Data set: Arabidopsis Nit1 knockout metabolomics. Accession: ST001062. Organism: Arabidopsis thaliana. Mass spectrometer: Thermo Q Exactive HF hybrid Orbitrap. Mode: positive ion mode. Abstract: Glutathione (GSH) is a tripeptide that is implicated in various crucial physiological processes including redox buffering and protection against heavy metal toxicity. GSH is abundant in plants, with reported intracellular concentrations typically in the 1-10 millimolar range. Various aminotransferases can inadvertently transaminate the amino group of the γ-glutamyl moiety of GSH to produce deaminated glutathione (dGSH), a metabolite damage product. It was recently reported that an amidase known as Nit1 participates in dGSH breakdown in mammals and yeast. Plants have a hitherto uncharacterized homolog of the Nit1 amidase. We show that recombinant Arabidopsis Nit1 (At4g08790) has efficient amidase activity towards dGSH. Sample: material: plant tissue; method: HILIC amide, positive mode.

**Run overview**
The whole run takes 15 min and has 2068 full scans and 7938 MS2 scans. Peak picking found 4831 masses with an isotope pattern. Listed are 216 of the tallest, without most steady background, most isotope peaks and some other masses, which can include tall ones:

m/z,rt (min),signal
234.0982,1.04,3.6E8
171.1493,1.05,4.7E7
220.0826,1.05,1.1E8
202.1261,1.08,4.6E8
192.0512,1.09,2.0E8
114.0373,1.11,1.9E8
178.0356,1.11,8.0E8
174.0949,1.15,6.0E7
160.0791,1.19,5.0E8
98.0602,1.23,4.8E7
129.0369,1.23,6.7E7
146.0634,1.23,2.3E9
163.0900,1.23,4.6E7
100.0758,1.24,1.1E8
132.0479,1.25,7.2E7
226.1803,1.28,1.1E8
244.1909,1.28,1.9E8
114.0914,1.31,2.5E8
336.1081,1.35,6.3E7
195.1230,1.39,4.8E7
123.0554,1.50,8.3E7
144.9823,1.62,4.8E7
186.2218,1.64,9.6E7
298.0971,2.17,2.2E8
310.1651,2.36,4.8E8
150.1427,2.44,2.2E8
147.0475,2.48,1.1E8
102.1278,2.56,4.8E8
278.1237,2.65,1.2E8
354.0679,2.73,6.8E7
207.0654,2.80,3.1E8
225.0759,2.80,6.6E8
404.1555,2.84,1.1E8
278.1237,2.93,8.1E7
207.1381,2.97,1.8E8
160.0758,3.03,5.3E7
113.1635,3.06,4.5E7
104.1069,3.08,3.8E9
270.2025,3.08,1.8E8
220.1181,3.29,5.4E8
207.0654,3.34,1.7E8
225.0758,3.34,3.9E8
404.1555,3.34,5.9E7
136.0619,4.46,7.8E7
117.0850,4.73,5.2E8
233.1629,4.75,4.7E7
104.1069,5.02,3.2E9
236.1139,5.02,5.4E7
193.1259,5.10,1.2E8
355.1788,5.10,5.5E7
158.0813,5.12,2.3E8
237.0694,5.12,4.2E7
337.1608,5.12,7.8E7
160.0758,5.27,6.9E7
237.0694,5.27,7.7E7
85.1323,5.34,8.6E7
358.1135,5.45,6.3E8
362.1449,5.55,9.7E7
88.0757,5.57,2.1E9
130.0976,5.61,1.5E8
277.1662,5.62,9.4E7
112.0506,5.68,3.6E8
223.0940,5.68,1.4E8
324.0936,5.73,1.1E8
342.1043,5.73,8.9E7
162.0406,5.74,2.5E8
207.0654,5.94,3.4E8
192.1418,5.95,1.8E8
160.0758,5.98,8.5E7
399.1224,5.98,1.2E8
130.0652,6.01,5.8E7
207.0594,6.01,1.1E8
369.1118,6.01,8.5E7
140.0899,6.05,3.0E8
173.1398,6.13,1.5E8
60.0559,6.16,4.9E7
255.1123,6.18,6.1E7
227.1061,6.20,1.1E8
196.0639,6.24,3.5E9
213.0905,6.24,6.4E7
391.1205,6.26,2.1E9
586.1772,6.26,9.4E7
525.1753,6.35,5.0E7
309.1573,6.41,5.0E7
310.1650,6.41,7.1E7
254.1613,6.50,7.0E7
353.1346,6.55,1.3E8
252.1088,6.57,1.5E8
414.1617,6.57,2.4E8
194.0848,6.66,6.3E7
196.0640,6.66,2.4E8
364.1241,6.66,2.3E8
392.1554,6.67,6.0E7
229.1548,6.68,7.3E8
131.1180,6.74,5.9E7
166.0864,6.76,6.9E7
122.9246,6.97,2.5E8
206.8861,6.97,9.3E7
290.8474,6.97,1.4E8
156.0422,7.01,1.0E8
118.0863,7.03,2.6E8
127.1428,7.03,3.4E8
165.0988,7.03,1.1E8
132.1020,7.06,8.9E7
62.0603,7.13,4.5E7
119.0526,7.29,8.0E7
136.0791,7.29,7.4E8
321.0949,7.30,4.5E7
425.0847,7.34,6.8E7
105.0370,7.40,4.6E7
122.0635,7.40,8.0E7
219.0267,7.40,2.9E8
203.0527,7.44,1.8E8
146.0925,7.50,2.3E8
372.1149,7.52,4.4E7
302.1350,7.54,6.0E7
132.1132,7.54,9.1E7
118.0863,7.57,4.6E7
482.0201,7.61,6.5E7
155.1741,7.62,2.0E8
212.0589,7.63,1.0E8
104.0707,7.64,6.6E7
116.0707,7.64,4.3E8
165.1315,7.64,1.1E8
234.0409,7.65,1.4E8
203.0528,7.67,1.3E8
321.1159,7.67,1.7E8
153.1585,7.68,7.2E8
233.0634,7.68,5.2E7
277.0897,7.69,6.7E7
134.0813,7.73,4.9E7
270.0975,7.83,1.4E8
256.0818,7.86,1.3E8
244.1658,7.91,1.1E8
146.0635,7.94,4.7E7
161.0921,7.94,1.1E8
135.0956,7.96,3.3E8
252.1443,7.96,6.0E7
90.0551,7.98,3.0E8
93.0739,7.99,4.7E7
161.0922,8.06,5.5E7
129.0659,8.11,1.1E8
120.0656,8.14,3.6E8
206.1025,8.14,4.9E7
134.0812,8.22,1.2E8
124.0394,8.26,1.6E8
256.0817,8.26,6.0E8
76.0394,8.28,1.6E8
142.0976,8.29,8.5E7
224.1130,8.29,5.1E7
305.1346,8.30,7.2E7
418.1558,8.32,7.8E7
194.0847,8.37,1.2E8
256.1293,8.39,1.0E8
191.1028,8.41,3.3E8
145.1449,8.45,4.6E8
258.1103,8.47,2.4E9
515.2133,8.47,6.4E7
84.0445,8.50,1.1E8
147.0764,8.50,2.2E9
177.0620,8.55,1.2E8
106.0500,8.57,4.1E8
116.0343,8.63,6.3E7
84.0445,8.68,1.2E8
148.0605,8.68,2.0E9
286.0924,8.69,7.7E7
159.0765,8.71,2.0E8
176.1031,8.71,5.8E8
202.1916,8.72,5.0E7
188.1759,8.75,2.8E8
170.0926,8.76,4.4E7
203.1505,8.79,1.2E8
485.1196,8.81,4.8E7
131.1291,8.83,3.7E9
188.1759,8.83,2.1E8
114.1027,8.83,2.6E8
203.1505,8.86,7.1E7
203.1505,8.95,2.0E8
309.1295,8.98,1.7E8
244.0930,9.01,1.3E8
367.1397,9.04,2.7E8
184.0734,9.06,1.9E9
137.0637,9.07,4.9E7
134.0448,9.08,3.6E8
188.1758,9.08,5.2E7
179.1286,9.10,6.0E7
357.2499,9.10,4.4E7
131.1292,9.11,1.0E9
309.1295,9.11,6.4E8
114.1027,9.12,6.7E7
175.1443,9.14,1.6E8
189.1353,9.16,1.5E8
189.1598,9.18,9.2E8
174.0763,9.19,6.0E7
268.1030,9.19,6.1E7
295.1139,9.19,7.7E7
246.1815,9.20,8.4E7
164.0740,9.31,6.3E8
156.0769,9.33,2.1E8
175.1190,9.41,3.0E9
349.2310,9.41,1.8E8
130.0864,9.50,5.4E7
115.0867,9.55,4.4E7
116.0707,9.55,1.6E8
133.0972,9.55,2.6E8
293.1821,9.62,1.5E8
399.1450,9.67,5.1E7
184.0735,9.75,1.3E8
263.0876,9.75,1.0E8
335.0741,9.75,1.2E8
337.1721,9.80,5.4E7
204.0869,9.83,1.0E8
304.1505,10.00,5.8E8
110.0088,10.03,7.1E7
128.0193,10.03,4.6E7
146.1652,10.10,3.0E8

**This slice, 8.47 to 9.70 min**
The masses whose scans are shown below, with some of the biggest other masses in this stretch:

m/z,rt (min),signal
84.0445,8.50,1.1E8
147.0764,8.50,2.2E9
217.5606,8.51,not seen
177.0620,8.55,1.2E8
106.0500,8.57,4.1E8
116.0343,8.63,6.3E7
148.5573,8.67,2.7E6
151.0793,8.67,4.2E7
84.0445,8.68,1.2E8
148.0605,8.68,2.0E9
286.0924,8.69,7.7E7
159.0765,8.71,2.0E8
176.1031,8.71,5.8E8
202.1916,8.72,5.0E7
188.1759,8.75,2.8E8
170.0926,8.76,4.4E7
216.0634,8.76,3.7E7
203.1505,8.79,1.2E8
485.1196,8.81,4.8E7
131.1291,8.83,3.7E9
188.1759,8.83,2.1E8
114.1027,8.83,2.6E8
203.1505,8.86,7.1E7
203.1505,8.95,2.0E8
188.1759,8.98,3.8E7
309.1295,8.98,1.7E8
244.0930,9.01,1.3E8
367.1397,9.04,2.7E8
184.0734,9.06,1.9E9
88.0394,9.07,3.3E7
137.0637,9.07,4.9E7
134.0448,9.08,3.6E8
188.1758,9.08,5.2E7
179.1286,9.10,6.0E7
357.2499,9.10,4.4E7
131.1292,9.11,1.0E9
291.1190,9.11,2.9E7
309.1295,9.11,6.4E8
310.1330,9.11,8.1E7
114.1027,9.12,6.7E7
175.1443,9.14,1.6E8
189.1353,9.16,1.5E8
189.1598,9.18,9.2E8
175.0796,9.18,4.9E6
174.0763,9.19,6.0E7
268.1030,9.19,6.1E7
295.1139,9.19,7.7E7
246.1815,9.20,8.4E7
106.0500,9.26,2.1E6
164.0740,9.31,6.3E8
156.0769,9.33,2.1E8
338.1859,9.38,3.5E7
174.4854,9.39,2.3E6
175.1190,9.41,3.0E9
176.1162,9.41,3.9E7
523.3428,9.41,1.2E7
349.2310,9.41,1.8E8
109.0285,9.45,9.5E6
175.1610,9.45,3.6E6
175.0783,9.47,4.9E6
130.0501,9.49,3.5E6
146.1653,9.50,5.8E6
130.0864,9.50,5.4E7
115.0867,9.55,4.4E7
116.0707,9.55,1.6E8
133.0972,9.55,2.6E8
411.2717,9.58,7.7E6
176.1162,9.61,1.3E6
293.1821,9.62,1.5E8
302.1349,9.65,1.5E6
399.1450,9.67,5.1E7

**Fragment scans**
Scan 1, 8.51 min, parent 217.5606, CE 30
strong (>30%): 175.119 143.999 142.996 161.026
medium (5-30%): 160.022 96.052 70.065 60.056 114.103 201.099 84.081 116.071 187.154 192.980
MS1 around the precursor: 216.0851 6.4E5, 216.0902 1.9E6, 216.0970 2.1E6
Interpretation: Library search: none. No formula scored well.

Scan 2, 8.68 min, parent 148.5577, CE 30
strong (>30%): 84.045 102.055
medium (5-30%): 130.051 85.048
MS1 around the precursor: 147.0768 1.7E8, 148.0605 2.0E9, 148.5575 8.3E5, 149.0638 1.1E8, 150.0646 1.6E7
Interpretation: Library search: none. No formula scored well. The spectrum may be mixed.

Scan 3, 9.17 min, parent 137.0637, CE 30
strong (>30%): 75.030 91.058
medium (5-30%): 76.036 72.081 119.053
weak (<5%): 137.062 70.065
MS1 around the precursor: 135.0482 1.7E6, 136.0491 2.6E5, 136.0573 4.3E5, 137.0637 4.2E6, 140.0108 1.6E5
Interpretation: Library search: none. No formula scored well. Mass differences fit CH2O2 to 91.058.

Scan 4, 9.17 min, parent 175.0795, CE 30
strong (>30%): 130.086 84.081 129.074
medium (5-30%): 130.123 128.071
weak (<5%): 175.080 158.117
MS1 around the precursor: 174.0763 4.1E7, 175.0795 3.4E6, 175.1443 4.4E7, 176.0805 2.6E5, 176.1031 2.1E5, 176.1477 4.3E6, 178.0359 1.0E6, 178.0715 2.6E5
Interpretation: Likely formula C7H11NO4 ([M+H]+, ion C7H12NO4+). Likely class: Carboxylic acids and derivatives. The selected precursor is its M+1 isotope peak. The spectrum may be mixed.

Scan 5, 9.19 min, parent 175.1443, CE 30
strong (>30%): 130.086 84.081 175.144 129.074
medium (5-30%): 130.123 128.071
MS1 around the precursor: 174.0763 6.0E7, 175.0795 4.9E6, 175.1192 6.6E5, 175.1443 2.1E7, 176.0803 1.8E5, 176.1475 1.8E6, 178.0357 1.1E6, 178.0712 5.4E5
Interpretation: Likely formula C8H18N2O2 ([M+H]+, ion C8H19N2O2+). Likely class: Carboxylic acids and derivatives.
Assigned peaks: 84.081 C5H10N+ (C3H9NO2 lost) | 130.086 C6H12NO2+ (C2H7N lost) | 130.123 C7H16NO+ (CH3NO lost) | 175.144 precursor
Chance of each structure for C8H18N2O2 [M+H]+: N6,N6-Dimethyllysine, CN(C)CCCCC(N)C(=O)O (24%) | 2-amino-6-(ethylamino)hexanoic acid, CCNCCCCC(N)C(=O)O (3%) | something else (73%)

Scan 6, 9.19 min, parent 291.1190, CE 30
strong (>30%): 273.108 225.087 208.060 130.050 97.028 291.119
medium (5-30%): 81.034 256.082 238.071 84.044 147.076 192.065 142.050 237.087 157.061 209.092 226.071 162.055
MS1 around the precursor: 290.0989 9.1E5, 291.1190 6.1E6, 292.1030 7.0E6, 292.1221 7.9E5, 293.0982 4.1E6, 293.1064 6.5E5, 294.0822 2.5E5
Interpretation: Likely formula C11H18N2O7 ([M+H]+, ion C11H19N2O7+).
Assigned peaks: 81.034 C5H5O+ | 84.044 C4H6NO+ | 97.028 C5H5O2+ | 130.050 C5H8NO3+ | 142.050 C6H8NO3+ | 147.076 C5H11N2O3+ | 157.061 C6H9N2O3+ | 162.055 C9H8NO2+ | 192.065 C10H10NO3+ | 208.060 C10H10NO4+ | 209.092 C10H13N2O3+ | 225.087 C10H13N2O4+ | 226.071 C10H12NO5+ | 237.087 C11H13N2O4+ (3 H2O lost) | 238.071 C11H12NO5+ (2 H2O + NH3 lost) | 256.082 C11H14NO6+ (H2O + NH3 lost) | 273.108 C11H17N2O6+ (H2O lost) | 291.119 precursor
Chance of each structure: Chrysopine, NC(=O)CCC1NCC2(OCC(O)C(O)C2O)OC1=O as [M+H]+ (25%) | NC(=O)CCC(NCC(=O)C(O)C(O)C(O)CO)C(=O)O as [M+H-H2O]+ (21%) | something else (54%)

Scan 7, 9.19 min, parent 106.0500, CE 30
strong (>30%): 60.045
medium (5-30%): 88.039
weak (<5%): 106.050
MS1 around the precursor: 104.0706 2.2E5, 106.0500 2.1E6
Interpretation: Tentatively SERINE, NC(CO)C(=O)O (C3H7NO3, [M+H]+). Likely class: Carboxylic acids and derivatives.
Assigned peaks: 60.045 C2H6NO+ (CH2O2 lost) | 88.039 C3H6NO2+ (H2O lost) | 106.050 precursor
Chance of each structure for C3H7NO3 [M+H]+: SERINE, NC(CO)C(=O)O (62%) | something else (38%)

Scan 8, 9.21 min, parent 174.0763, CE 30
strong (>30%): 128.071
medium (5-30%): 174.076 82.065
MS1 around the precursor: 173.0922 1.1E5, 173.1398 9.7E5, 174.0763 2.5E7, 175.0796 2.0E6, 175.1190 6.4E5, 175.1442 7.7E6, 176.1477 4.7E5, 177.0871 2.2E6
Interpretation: Likely formula C7H11NO4 ([M+H]+, ion C7H12NO4+). Likely class: Carboxylic acids and derivatives.
Assigned peaks: 82.065 C5H8N+ (C2H4O4 lost) | 128.071 C6H10NO2+ (CH2O2 lost) | 174.076 precursor

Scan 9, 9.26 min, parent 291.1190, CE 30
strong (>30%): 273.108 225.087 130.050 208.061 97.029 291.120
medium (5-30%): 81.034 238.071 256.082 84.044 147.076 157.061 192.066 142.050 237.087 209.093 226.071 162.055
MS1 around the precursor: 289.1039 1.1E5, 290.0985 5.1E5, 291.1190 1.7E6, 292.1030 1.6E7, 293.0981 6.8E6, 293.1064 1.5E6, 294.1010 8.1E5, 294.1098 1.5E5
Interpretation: Likely formula C11H18N2O7 ([M+H]+, ion C11H19N2O7+). Likely class: Carboxylic acids and derivatives.
Assigned peaks: 81.034 C5H5O+ | 84.044 C4H6NO+ | 97.029 C5H5O2+ | 130.050 C5H8NO3+ | 142.050 C6H8NO3+ | 147.076 C5H11N2O3+ | 157.061 C6H9N2O3+ | 162.055 C9H8NO2+ | 192.066 C10H10NO3+ | 208.061 C10H10NO4+ | 209.093 C10H13N2O3+ | 225.087 C10H13N2O4+ | 226.071 C10H12NO5+ | 237.087 C11H13N2O4+ (3 H2O lost) | 238.071 C11H12NO5+ (2 H2O + NH3 lost) | 256.082 C11H14NO6+ (H2O + NH3 lost) | 273.108 C11H17N2O6+ (H2O lost) | 291.120 precursor
Chance of each structure: Chrysopine, NC(=O)CCC1NCC2(OCC(O)C(O)C2O)OC1=O as [M+H]+ (25%) | NC(=O)CCC(NCC(=O)C(O)C(O)C(O)CO)C(=O)O as [M+H-H2O]+ (21%) | something else (54%)

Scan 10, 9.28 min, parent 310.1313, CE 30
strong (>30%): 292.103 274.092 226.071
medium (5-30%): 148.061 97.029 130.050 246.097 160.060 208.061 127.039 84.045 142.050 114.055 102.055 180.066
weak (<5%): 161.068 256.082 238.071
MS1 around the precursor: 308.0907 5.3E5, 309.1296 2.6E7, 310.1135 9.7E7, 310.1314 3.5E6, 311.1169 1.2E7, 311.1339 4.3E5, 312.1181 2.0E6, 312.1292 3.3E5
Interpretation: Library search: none. No formula scored well. Small ions: 160.060 C6H10NO4+, 148.061 C5H10NO4+, 130.050 C5H8NO3+, 114.055 C5H8NO2+, 102.055 C4H8NO2+, 97.029 C5H5O2+, 84.045 C4H6NO+. The spectrum may be mixed.

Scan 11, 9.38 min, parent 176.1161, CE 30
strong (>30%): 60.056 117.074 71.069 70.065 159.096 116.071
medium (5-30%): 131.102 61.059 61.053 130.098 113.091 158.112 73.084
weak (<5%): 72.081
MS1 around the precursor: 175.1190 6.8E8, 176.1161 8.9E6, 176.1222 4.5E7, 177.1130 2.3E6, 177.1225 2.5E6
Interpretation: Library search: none. No formula scored well. Small ions: 130.098 C5H12N3O+, 116.071 C5H10NO2+, 70.065 C4H8N+. The spectrum may be mixed.

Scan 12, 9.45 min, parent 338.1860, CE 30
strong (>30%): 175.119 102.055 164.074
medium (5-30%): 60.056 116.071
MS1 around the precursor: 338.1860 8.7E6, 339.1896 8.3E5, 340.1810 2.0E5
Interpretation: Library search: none. No formula scored well. Small ions: 116.071 C5H10NO2+, 102.055 C4H8NO2+.

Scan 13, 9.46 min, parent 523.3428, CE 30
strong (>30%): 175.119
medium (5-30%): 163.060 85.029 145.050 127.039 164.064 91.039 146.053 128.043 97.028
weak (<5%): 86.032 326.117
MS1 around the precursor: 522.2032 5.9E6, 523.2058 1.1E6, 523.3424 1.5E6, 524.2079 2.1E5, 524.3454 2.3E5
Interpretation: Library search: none. No formula scored well. Small ions: 163.060 C6H11O5+, 145.050 C6H9O4+, 127.039 C6H7O3+, 97.028 C5H5O2+, 91.039 C3H7O3+, 85.029 C4H5O2+.

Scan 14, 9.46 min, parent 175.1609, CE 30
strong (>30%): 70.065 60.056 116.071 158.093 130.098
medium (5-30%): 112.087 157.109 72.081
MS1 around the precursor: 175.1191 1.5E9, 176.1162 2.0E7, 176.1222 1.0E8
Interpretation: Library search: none. No formula scored well. The spectrum may be mixed.

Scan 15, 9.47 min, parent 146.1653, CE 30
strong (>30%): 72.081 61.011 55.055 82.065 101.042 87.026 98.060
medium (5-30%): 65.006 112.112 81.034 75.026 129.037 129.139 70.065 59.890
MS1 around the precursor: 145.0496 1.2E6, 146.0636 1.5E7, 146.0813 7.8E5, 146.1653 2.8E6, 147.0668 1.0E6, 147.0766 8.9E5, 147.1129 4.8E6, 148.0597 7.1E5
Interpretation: [M+H]+ of C7H19N3; probably spermidine, NCCCCNCCCN or a near isomer. Some main peaks are unassigned, so the spectrum may be mixed. The spectrum may be mixed.

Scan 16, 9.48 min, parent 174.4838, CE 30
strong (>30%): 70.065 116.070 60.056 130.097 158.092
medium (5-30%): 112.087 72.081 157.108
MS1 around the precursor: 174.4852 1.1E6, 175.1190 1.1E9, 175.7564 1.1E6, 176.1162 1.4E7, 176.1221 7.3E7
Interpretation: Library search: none. No formula scored well.

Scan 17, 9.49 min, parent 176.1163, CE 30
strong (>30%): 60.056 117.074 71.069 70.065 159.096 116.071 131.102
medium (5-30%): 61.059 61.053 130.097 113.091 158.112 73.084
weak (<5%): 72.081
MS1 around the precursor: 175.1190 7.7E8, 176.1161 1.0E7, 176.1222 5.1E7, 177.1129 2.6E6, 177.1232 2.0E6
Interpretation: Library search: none. No formula scored well. Small ions: 116.071 C5H10NO2+, 70.065 C4H8N+. The spectrum may be mixed.

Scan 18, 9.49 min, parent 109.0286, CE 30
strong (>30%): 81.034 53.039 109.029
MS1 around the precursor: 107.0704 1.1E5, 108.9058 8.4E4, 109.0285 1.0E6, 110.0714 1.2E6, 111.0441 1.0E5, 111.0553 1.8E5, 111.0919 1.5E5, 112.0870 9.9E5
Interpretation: Likely formula C6H4O2 ([M+H]+, ion C6H5O2+).
Assigned peaks: 53.039 C4H5+ (C2O2 lost) | 81.034 C5H5O+ (CO lost) | 109.029 precursor
Chance of each structure for C6H4O2 [M+H]+: 1,4-benzoquinone, O=C1C=CC(=O)C=C1 (21%) | 1,2-Benzoquinone, O=C1C=CC=CC1=O (3%) | something else (76%)

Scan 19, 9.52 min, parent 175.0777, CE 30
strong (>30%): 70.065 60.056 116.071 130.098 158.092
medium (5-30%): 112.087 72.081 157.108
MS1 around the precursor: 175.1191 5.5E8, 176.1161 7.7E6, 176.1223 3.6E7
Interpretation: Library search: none. No formula scored well. Small ions: 130.098 C5H12N3O+, 112.087 C5H10N3+. The spectrum may be mixed.

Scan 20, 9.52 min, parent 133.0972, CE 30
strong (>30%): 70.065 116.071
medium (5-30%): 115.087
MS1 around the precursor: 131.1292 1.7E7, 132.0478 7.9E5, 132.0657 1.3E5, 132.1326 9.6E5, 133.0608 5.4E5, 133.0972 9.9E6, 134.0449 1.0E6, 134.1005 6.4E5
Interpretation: Likely Ornithine, NCCCC(N)C(=O)O (C5H12N2O2, [M+H]+). Likely class: Carboxylic acids and derivatives.
Assigned peaks: 70.065 C4H8N+ (CH5NO2 lost) | 115.087 C5H11N2O+ (H2O lost) | 116.071 C5H10NO2+ (NH3 lost)
Chance of each structure for C5H12N2O2 [M+H]+: Ornithine, NCCCC(N)C(=O)O (83%) | something else (17%)

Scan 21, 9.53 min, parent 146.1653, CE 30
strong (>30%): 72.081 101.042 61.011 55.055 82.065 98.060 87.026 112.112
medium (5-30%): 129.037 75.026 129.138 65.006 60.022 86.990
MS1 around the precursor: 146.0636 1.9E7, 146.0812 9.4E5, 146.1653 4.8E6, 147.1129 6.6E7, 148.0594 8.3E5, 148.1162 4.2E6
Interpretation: [M+H]+ of C7H19N3; probably spermidine, NCCCCNCCCN or a near isomer. Some main peaks are unassigned, so the spectrum may be mixed. The spectrum may be mixed.

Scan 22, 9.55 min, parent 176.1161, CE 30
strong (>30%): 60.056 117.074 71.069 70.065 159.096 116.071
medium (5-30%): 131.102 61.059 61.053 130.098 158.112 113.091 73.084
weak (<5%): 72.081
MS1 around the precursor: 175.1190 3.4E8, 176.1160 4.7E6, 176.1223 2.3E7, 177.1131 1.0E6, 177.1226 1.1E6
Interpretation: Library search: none. No formula scored well. Small ions: 130.098 C5H12N3O+, 116.071 C5H10NO2+, 70.065 C4H8N+. The spectrum may be mixed.

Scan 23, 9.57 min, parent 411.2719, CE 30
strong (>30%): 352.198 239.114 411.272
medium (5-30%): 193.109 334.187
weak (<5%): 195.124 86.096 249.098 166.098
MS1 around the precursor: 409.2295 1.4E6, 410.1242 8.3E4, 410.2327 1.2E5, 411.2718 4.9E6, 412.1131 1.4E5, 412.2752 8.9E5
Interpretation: Best ion formula, uncertain: C19H35N6O4+.
Assigned peaks: 86.096 C5H12N+ | 166.098 C8H12N3O+ | 193.109 C9H13N4O+ | 195.124 C9H15N4O+ | 239.114 C10H15N4O3+ | 334.187 C16H24N5O3+ | 352.198 C16H26N5O4+ (C3H9N lost) | 411.272 precursor

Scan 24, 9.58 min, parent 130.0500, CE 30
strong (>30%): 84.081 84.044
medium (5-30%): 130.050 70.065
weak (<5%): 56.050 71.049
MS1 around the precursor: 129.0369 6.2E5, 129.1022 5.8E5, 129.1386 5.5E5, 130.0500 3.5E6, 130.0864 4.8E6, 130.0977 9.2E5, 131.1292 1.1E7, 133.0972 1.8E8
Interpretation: Ion formula C5H8NO3+; adduct and structure open. May be an in-source fragment. The spectrum may be mixed.

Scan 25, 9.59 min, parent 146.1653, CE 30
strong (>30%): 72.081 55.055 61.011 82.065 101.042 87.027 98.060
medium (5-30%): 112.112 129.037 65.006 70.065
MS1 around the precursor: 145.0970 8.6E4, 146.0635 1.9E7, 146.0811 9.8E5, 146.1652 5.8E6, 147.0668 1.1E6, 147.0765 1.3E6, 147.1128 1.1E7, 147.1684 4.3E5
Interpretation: [M+H]+ of C7H19N3; probably spermidine, NCCCCNCCCN or a near isomer. Some main peaks are unassigned, so the spectrum may be mixed. The spectrum may be mixed.

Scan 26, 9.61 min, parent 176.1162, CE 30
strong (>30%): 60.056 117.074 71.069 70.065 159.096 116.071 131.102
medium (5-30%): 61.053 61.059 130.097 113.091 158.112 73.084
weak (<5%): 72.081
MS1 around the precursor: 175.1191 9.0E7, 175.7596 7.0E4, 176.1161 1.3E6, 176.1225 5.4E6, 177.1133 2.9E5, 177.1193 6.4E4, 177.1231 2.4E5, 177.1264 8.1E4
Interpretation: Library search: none. No formula scored well. Small ions: 130.097 C5H12N3O+, 116.071 C5H10NO2+, 70.065 C4H8N+. The spectrum may be mixed.

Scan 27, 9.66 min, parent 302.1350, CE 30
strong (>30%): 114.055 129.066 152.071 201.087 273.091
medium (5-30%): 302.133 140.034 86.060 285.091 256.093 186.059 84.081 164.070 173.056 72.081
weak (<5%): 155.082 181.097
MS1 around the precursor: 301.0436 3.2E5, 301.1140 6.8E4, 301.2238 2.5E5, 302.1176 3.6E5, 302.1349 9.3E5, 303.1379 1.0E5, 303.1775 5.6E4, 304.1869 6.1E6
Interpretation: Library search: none. Tentative formulas, best first: C12H20N3O6+, score 0.72. Top candidate: [M+H]+ of C12H19N3O6. If C12H20N3O6+: fragments: 256.093 C10H14N3O5+, 201.087 C8H13N2O4+, 181.097 C9H13N2O2+, 173.056 C6H9N2O4+, 164.070 C9H10NO2+, 155.082 C7H11N2O2+, 152.071 C8H10NO2+, 140.034 C6H6NO3+, 129.066 C5H9N2O2+, 114.055 C5H8NO2+, 86.060 C4H8NO+, 84.081 C5H10N+, 72.081 C4H10N+.

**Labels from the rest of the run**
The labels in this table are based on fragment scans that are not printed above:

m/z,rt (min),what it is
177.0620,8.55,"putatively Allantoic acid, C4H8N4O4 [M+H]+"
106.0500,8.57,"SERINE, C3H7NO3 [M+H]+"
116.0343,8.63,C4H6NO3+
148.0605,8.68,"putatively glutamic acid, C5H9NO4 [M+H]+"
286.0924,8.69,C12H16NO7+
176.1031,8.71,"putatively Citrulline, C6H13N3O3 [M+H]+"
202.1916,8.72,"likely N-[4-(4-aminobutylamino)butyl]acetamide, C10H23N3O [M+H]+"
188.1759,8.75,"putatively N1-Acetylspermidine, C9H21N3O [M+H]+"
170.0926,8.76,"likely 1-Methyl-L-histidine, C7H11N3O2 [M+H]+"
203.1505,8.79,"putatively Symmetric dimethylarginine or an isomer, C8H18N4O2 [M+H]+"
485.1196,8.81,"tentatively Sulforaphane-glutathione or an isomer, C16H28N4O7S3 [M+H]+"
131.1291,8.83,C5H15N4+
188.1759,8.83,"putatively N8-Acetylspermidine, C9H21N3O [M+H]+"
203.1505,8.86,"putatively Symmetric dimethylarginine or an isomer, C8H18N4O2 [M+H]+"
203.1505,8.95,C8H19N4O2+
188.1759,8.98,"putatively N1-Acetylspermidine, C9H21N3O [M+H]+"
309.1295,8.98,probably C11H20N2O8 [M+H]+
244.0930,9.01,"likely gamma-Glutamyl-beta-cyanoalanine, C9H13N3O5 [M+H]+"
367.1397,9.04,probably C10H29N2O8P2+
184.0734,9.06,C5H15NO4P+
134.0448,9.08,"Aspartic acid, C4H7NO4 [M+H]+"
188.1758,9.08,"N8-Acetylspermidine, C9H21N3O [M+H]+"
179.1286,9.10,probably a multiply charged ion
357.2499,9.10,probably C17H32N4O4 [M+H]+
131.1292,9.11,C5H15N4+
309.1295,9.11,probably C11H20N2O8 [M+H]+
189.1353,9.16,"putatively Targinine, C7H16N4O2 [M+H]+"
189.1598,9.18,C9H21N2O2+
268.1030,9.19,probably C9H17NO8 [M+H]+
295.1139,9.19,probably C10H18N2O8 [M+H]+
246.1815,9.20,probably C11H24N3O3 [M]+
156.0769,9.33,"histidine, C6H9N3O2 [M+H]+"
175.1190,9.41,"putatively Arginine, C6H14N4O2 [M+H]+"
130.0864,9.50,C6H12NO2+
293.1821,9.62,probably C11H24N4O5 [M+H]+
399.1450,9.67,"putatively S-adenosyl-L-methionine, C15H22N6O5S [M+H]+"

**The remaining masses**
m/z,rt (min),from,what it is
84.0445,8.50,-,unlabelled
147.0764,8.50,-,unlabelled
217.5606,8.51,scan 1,unlabelled
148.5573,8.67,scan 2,unlabelled
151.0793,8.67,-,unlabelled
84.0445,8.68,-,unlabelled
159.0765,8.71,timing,probably [M+H-NH3]+ of the molecule that gives 176.1031 (putatively Citrulline)
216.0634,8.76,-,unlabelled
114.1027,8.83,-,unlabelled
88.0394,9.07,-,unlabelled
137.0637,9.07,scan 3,unlabelled
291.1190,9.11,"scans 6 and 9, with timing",probably [M+H-H2O]+ of the molecule that gives 309.1295 (C11H20N2O8)
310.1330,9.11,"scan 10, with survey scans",probably an isotope peak of 309.1295
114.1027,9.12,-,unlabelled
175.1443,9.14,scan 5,probably C8H18N2O2 [M+H]+
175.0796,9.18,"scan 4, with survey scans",probably an isotope peak of 174.0763
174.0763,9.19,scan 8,probably C7H11NO4 [M+H]+
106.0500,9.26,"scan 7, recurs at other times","tentatively SERINE, C3H7NO3 [M+H]+ (perhaps background, or a peak's tail)"
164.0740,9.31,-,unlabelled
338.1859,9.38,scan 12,unlabelled
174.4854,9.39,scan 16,unlabelled
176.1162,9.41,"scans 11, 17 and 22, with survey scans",probably an isotope peak of 175.1190
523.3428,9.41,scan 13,unlabelled
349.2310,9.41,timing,probably [2M+H]+ of the molecule that gives 175.1190 (putatively Arginine)
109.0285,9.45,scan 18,probably C6H4O2 [M+H]+
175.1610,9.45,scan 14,unlabelled
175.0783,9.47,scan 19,unlabelled
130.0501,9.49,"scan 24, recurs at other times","probably C5H8NO3+ (the spectrum may be mixed) (perhaps background, or a peak's tail)"
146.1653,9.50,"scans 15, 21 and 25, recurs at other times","likely spermidine or an isomer, C7H19N3 [M+H]+ (the spectrum may be mixed) (perhaps background, or a peak's tail)"
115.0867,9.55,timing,probably [M+H-H2O]+ of the molecule that gives 133.0972 (likely Ornithine)
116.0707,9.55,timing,probably [M+H-NH3]+ of the molecule that gives 133.0972 (likely Ornithine)
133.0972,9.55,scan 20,"likely Ornithine, C5H12N2O2 [M+H]+"
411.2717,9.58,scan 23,tentatively C19H35N6O4+
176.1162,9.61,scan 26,unlabelled
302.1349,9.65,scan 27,unlabelled

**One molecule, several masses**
- At 8.71 min, 2 masses probably come from one molecule, putatively Citrulline (C6H13N3O3): 176.1031 [M+H]+ and 159.0765 [M+H-NH3]+.
- At 9.11 min, 2 masses probably come from one molecule, C11H20N2O8: 309.1295 [M+H]+ and 291.1190 [M+H-H2O]+.
- At 9.41 min, 2 masses probably come from one molecule, putatively Arginine (C6H14N4O2): 175.1190 [M+H]+ and 349.2310 [2M+H]+.
- At 9.55 min, 3 masses probably come from one molecule, likely Ornithine (C5H12N2O2): 133.0972 [M+H]+, 115.0867 [M+H-H2O]+ and 116.0707 [M+H-NH3]+.